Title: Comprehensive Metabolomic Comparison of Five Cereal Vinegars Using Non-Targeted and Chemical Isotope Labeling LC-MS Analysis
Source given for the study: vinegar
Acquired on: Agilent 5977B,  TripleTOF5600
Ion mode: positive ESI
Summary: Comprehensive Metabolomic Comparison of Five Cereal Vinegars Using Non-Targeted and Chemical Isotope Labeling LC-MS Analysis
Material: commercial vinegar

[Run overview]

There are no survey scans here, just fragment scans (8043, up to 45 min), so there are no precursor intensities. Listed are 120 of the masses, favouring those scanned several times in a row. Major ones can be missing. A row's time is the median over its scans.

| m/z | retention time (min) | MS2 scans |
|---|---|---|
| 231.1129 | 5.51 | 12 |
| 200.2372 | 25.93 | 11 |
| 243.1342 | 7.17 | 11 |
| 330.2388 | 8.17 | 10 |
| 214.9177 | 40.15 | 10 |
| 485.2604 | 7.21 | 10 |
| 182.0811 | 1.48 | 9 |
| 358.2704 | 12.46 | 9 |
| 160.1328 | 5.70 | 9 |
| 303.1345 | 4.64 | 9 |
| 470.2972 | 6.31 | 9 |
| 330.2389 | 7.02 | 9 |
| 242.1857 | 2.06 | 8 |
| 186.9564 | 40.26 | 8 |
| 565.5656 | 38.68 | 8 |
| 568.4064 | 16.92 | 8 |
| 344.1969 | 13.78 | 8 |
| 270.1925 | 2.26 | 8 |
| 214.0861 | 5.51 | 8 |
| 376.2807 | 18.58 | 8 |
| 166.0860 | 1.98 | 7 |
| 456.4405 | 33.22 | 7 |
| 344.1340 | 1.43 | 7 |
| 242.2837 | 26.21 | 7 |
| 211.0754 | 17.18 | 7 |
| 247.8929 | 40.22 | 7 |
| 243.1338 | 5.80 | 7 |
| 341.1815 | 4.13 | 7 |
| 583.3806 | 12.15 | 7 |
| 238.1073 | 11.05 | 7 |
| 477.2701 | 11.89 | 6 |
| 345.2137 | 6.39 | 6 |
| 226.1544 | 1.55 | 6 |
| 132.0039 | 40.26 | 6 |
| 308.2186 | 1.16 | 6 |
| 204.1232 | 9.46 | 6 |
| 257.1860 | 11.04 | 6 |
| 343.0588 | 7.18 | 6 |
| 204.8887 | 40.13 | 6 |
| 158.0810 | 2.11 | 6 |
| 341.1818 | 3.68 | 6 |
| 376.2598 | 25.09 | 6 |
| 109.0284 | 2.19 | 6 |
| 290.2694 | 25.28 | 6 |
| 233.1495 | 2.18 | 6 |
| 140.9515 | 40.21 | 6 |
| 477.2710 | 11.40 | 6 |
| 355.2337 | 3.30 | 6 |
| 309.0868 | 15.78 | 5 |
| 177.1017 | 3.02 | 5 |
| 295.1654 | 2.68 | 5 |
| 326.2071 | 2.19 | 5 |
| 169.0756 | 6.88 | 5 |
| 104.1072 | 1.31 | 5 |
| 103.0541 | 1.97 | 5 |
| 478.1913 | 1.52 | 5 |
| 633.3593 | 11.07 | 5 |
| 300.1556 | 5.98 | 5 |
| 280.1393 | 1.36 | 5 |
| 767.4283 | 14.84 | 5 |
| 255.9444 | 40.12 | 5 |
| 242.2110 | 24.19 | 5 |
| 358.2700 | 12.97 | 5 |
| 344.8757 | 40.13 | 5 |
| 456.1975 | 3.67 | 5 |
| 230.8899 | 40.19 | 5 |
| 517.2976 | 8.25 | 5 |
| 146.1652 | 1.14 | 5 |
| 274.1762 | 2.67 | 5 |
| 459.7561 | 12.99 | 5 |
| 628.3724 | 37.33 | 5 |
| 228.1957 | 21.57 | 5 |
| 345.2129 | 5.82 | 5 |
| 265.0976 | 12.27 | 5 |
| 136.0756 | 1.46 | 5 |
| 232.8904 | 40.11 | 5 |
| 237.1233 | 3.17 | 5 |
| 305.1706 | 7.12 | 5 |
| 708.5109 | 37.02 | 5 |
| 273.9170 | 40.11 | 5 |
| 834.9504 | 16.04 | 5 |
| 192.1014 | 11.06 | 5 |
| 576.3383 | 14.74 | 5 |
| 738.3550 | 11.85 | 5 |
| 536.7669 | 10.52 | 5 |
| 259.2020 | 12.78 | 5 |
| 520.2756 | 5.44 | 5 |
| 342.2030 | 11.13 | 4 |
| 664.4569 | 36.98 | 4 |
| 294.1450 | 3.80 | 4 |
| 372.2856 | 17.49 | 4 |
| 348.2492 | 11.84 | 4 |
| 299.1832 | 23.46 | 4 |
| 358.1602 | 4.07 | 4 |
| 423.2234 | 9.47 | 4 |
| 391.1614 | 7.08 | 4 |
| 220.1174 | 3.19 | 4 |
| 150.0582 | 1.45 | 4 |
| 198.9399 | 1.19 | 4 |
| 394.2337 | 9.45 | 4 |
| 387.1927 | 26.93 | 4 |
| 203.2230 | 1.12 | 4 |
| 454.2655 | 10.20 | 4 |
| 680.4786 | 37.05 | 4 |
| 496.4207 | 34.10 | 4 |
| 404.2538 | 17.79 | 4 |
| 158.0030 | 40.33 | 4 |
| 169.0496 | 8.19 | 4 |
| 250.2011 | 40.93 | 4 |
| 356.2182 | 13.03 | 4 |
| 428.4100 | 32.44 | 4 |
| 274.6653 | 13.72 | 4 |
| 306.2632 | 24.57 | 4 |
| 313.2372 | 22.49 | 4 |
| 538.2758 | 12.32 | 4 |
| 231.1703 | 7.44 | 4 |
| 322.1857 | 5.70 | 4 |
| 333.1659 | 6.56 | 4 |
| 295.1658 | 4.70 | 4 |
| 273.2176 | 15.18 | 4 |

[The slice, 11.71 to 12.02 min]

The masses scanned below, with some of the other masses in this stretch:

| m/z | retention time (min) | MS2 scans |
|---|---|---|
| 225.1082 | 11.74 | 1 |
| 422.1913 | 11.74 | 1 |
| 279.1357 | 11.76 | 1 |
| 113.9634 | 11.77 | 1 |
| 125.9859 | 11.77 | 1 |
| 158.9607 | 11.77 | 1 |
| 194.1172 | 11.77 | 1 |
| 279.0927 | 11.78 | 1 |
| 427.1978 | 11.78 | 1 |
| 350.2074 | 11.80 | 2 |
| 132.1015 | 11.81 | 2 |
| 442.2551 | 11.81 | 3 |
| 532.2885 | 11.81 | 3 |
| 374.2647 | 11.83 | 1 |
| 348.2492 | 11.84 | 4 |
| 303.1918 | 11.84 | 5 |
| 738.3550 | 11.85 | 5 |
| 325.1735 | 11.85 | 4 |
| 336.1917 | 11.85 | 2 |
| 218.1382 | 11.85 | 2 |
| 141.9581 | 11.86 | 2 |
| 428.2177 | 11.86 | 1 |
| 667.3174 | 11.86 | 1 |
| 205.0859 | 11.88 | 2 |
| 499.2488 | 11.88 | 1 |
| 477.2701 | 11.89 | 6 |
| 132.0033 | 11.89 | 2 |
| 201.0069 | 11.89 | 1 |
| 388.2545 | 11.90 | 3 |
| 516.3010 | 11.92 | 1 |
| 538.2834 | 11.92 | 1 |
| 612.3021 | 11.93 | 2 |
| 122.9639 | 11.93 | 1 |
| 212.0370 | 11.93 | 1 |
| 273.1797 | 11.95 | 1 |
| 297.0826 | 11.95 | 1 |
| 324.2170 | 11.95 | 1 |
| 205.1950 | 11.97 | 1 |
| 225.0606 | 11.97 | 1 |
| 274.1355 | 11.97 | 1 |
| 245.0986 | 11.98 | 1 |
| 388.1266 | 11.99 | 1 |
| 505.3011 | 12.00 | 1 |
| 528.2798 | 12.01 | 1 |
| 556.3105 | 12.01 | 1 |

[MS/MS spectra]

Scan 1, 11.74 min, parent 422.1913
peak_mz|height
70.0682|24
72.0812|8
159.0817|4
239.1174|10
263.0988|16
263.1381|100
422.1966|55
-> Formula candidates: C16H34NNaO8P+, score 0.21. Low-mass fragments fit 72.0812 C4H10N+.

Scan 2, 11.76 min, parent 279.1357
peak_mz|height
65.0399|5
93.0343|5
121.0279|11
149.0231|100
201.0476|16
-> Formula candidates: C12H24O5P+, score 0.39.

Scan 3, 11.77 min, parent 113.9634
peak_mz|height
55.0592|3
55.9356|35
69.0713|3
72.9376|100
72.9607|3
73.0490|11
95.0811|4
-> Likely inorganic or metal-containing ion.

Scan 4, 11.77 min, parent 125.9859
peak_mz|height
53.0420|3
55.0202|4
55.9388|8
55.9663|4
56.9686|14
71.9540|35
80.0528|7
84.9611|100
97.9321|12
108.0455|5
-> Likely inorganic or metal-containing ion.

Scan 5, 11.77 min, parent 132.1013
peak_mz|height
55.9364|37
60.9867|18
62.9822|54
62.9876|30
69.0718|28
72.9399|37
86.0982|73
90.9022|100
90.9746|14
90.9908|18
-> Composition C6H14NO2+; not identified further. Much of the strong signal is not assigned to this ion.

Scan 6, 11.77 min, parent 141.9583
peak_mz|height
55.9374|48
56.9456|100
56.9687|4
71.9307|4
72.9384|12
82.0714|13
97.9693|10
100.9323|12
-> Likely inorganic or metal-containing ion.

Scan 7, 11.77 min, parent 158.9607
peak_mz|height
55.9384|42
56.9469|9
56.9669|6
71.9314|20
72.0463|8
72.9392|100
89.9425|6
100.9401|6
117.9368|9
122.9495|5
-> Likely inorganic or metal-containing ion.

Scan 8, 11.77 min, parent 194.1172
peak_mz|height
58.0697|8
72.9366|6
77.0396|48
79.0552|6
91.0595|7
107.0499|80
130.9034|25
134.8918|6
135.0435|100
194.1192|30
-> Ion formula probably C11H16NO2+. Another ion of the same compound would help confirm this.
Peaks:
  194.1192 precursor
  135.0435 C8H7O2+ loss of C3H9N
  107.0499 C7H7O+ loss of C4H9NO
  79.0552 C6H7+ loss of C5H9NO2
  77.0396 C6H5+ loss of C5H11NO2

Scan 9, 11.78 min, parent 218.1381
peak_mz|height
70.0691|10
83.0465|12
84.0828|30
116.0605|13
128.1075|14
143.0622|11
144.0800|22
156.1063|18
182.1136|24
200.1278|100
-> Ion formula probably C10H20NO4+. The call may need more than this one scan.

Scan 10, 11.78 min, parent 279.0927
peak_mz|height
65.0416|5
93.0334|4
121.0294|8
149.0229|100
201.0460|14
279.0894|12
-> Formula candidates: C10H20N2O3PS+, score 0.16. Losses from the precursor: C6H6 to 201.0460.

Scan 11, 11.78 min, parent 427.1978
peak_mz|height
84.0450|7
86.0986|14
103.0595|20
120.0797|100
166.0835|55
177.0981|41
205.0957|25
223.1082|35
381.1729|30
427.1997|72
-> Likely formula C22H26N4O5 ([M+H]+, ion C22H27N4O5+).

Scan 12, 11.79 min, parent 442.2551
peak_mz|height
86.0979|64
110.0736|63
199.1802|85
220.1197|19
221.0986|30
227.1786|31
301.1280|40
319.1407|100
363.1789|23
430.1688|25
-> Unknown.

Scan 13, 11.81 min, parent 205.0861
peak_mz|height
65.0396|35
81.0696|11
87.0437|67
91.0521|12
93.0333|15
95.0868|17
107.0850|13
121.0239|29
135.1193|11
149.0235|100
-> Likely formula C12H12O3 ([M+H]+, ion C12H13O3+). This scan alone may not settle the call.
Peaks:
  149.0235 C8H5O3+ loss of C4H8
  107.0850 C8H11+ loss of C4H2O3
  93.0333 C6H5O+ loss of C6H8O2
  87.0437 C4H7O2+ loss of C8H6O
  81.0696 C6H9+ loss of C6H4O3
  65.0396 C5H5+ loss of C7H8O3

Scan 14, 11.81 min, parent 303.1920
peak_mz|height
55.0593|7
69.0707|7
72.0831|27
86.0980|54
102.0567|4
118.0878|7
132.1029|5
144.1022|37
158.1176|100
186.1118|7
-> Likely formula C14H26N2O5 ([M+H]+, ion C14H27N2O5+).
Peaks:
  158.1176 C8H16NO2+ loss of C6H11NO3
  144.1022 C7H14NO2+ loss of C7H13NO3
  132.1029 C6H14NO2+ loss of C8H13NO3
  69.0707 C5H9+

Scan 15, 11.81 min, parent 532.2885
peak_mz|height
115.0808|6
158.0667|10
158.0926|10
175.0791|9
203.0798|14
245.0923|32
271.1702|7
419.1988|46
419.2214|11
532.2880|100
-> Low-mass fragments fit 158.0926 C6H12N3O2+.

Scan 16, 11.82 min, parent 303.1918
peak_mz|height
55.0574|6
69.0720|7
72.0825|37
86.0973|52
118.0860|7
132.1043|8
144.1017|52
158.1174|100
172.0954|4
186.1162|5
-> Likely formula C14H26N2O5 ([M+H]+, ion C14H27N2O5+).
Peaks:
  158.1174 C8H16NO2+ loss of C6H11NO3
  144.1017 C7H14NO2+ loss of C7H13NO3
  118.0860 C5H12NO2+ loss of C9H15NO3
  86.0973 C5H12N+

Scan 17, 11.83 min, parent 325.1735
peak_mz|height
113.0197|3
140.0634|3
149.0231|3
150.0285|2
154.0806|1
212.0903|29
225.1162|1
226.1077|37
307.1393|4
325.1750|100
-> Likely formula C14H26N2O5 ([M+Na]+, ion C14H26N2NaO5+).
Peaks:
  325.1750 precursor
  226.1077 C11H16NO4+
  212.0903 C8H15NNaO4+ loss of C6H11NO
  149.0231 C8H5O3+

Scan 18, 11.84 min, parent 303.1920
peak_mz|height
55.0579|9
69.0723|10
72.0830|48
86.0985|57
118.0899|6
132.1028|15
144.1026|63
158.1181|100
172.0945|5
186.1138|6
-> Likely formula C14H26N2O5 ([M+H]+, ion C14H27N2O5+).
Peaks:
  186.1138 C9H16NO3+ loss of C5H11NO2
  158.1181 C8H16NO2+ loss of C6H11NO3
  144.1026 C7H14NO2+ loss of C7H13NO3
  132.1028 C6H14NO2+ loss of C8H13NO3

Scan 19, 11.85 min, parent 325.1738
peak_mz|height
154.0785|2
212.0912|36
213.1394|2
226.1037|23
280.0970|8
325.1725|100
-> Likely formula C14H26N2O5 ([M+Na]+, ion C14H26N2NaO5+). Another ion of the same compound would help confirm this.
Peaks:
  325.1725 precursor
  212.0912 C10H14NO4+

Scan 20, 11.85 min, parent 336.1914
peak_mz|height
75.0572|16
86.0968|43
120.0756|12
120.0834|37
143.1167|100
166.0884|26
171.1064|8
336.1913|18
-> Ion formula probably C17H26N3O4+. The call may need more than this one scan.

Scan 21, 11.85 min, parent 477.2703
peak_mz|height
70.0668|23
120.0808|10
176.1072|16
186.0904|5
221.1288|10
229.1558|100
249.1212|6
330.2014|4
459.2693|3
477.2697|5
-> Likely formula C24H36N4O6 ([M+H]+, ion C24H37N4O6+).
Ranked candidates for C24H36N4O6 [M+H]+:
  CC(C)CC(NC(=O)C1CCCN1C(=O)C(NC(=O)C(N)Cc1ccccc1)C(C)O)C(=O)O (in silico), p=9%
  CCC(C)C(NC(=O)C1CCCN1C(=O)C(NC(=O)C(N)Cc1ccccc1)C(C)O)C(=O)O (in silico), p=6%
  something else, p=85%
Peaks:
  477.2697 precursor
  229.1558 C11H21N2O3+
  221.1288 C12H17N2O2+
  176.1072 C11H14NO+
  120.0808 C8H10N+

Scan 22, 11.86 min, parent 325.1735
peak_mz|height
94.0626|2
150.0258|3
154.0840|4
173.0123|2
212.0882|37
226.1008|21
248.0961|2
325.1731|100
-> Composition C14H26N2NaO5+; not identified further. This scan alone may not settle the call.

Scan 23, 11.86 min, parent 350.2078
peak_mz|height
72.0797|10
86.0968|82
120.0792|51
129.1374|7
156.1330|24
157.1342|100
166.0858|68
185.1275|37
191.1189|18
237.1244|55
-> [M+H]+ of C18H27N3O4; a weak lead is Ile-Ala-Phe, CCC(C)C(N)C(=O)NC(C)C(=O)NC(Cc1ccccc1)C(=O)O or something close to it. Likely class: Polypeptides.
Peaks:
  237.1244 C12H17N2O3+ loss of C6H11NO
  191.1189 C11H15N2O+ loss of C7H13NO3
  166.0858 C9H12NO2+ loss of C9H16N2O2
  157.1342 C8H17N2O+ loss of C10H11NO3
  86.0968 C5H12N+

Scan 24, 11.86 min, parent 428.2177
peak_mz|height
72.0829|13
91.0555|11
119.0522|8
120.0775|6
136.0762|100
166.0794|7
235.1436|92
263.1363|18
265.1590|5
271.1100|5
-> Likely Tyr-Val-Phe, CC(C)C(NC(=O)C(N)Cc1ccc(O)cc1)C(=O)NC(Cc1ccccc1)C(=O)O or a close isomer (C23H29N3O5, [M+H]+). Likely class: Carboxylic acids and derivatives.
Peaks:
  265.1590 C19H21O+ loss of C4H9N3O4
  235.1436 C13H19N2O2+ loss of C10H11NO3
  136.0762 C8H10NO+
  120.0775 C3H10N3O2+

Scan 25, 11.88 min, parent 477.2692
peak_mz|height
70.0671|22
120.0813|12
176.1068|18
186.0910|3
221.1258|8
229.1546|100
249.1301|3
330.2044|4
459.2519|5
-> Likely formula C24H36N4O6 ([M+H]+, ion C24H37N4O6+).
Ranked candidates for C24H36N4O6 [M+H]+:
  CC(C)CC(NC(=O)C1CCCN1C(=O)C(NC(=O)C(N)Cc1ccccc1)C(C)O)C(=O)O (in silico), p=9%
  CCC(C)C(NC(=O)C1CCCN1C(=O)C(NC(=O)C(N)Cc1ccccc1)C(C)O)C(=O)O (in silico), p=6%
  something else, p=85%
Peaks:
  229.1546 C11H21N2O3+
  176.1068 C11H14NO+
  120.0813 C8H10N+

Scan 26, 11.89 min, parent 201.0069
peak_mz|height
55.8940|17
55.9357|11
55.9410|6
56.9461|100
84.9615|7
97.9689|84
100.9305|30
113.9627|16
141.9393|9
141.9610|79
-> Likely inorganic or metal-containing ion.

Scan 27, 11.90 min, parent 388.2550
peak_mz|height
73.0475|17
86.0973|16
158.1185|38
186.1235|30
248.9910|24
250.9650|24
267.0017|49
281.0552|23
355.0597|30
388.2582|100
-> Likely siloxane background ion. This scan alone may not settle the call.

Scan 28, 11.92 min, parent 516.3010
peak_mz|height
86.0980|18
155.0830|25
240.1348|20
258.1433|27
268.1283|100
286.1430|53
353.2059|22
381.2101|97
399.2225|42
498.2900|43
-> Losses from the precursor: H2O to 498.2900.

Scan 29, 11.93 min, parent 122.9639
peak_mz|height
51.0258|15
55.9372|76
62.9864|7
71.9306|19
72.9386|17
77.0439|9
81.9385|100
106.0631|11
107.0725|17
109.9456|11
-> Likely inorganic or metal-containing ion.

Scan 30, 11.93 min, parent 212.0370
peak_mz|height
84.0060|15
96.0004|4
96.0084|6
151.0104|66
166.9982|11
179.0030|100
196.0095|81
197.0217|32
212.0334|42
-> Composition C9H10NO3S+; not identified further. This scan alone may not settle the call. Much of the strong signal is not assigned to this ion.

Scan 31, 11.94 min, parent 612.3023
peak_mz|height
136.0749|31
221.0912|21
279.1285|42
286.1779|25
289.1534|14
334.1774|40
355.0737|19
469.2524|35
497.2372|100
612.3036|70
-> Ion formula probably C31H42N5O8+. This scan alone may not settle the call.
Ranked candidates for C31H41N5O8 [M+H]+:
  CCC(C)C(NC(=O)CN)C(=O)NC(Cc1ccc(O)cc1)C(=O)NC(Cc1ccc(O)cc1)C(=O)N1CCCC1C(=O)O (in silico), p=5%
  CC(=O)NCCCCC(NC(=O)C(Cc1ccc(O)cc1)NC(=O)C(N)Cc1ccc(O)cc1)C(=O)N1CCCC1C(=O)O (in silico), p=4%
  NC(Cc1ccccc1)C(=O)NC(CCCCNCC(=O)O)C(=O)NC(Cc1ccc(O)cc1)C(=O)N1CCCC1C(=O)O (in silico), p=3%
  something else, p=88%
Peaks:
  612.3036 precursor
  469.2524 C21H35N5O7+•
  334.1774 C17H24N3O4+
  221.0912 C9H11N5O2+•
  136.0749 C6H8N4+•

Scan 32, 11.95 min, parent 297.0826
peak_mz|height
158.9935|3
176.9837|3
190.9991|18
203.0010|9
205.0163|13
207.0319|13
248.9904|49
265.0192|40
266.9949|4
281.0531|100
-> Likely siloxane background ion.

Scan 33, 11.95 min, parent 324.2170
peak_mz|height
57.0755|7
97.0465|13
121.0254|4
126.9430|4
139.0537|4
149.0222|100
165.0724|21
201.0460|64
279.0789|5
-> Ion formula probably C18H30NO4+. This scan alone may not settle the call.

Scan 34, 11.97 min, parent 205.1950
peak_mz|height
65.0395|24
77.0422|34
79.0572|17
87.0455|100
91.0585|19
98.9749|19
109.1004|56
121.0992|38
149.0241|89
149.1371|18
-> Ion formula probably C15H25+. Much of the strong signal is not assigned to this ion.

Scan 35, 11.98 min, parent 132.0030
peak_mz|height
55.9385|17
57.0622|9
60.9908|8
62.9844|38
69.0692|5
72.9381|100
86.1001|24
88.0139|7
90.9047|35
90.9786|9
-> Likely inorganic or metal-containing ion.

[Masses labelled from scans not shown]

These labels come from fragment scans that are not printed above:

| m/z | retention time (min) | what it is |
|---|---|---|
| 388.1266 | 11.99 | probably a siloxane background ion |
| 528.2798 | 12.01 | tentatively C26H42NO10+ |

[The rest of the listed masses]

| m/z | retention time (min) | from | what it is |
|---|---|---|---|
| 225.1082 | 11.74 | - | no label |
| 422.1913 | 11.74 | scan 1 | no label |
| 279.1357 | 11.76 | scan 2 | no label |
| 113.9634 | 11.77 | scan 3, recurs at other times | probably an inorganic or metal-containing ion (perhaps background, or a peak's tail) |
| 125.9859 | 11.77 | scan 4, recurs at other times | probably an inorganic or metal-containing ion (perhaps background, or a peak's tail) |
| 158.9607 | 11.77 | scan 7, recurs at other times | probably an inorganic or metal-containing ion (perhaps background, or a peak's tail) |
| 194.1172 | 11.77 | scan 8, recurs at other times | tentatively C11H16NO2+ (perhaps background, or a peak's tail) |
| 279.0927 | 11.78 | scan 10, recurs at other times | no label (perhaps background, or a peak's tail) |
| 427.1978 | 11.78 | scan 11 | probably C22H26N4O5 [M+H]+ |
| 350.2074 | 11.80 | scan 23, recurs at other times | tentatively Ile-Ala-Phe or an isomer, C18H27N3O4 [M+H]+ (perhaps background, or a peak's tail) |
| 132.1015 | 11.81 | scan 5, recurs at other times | probably C6H14NO2+ (the spectrum may be mixed) (perhaps background, or a peak's tail) |
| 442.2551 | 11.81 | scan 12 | no label |
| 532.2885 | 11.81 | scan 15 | no label |
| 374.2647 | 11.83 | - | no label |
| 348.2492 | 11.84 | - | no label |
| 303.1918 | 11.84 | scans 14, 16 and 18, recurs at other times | probably C14H26N2O5 [M+H]+ (perhaps background, or a peak's tail) |
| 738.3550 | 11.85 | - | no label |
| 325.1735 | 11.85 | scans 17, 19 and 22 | probably C14H26N2O5 [M+Na]+ |
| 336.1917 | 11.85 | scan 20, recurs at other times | tentatively C17H26N3O4+ (perhaps background, or a peak's tail) |
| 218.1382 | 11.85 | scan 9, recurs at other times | tentatively C10H20NO4+ (perhaps background, or a peak's tail) |
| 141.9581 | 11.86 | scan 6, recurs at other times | probably an inorganic or metal-containing ion (perhaps background, or a peak's tail) |
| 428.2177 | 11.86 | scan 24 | likely Tyr-Val-Phe or an isomer, C23H29N3O5 [M+H]+ |
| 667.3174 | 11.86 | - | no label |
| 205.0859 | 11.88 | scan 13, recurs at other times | probably C12H12O3 [M+H]+ (perhaps background, or a peak's tail) |
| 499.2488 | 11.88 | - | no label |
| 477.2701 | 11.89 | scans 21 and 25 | probably C24H36N4O6 [M+H]+ |
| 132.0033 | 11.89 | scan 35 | probably an inorganic or metal-containing ion |
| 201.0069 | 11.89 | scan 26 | probably an inorganic or metal-containing ion |
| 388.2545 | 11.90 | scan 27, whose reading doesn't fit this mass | no label |
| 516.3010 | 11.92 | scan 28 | no label |
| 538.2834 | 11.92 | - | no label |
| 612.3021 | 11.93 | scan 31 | tentatively C31H42N5O8+ |
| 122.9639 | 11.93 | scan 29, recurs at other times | probably an inorganic or metal-containing ion (perhaps background, or a peak's tail) |
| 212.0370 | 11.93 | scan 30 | probably C9H10NO3S+ (the spectrum may be mixed) |
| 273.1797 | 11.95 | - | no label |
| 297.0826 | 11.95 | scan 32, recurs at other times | probably a siloxane background ion (perhaps background, or a peak's tail) |
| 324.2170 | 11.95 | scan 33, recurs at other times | tentatively C18H30NO4+ (perhaps background, or a peak's tail) |
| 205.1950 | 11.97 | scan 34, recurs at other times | tentatively C15H25+ (the spectrum may be mixed) (perhaps background, or a peak's tail) |
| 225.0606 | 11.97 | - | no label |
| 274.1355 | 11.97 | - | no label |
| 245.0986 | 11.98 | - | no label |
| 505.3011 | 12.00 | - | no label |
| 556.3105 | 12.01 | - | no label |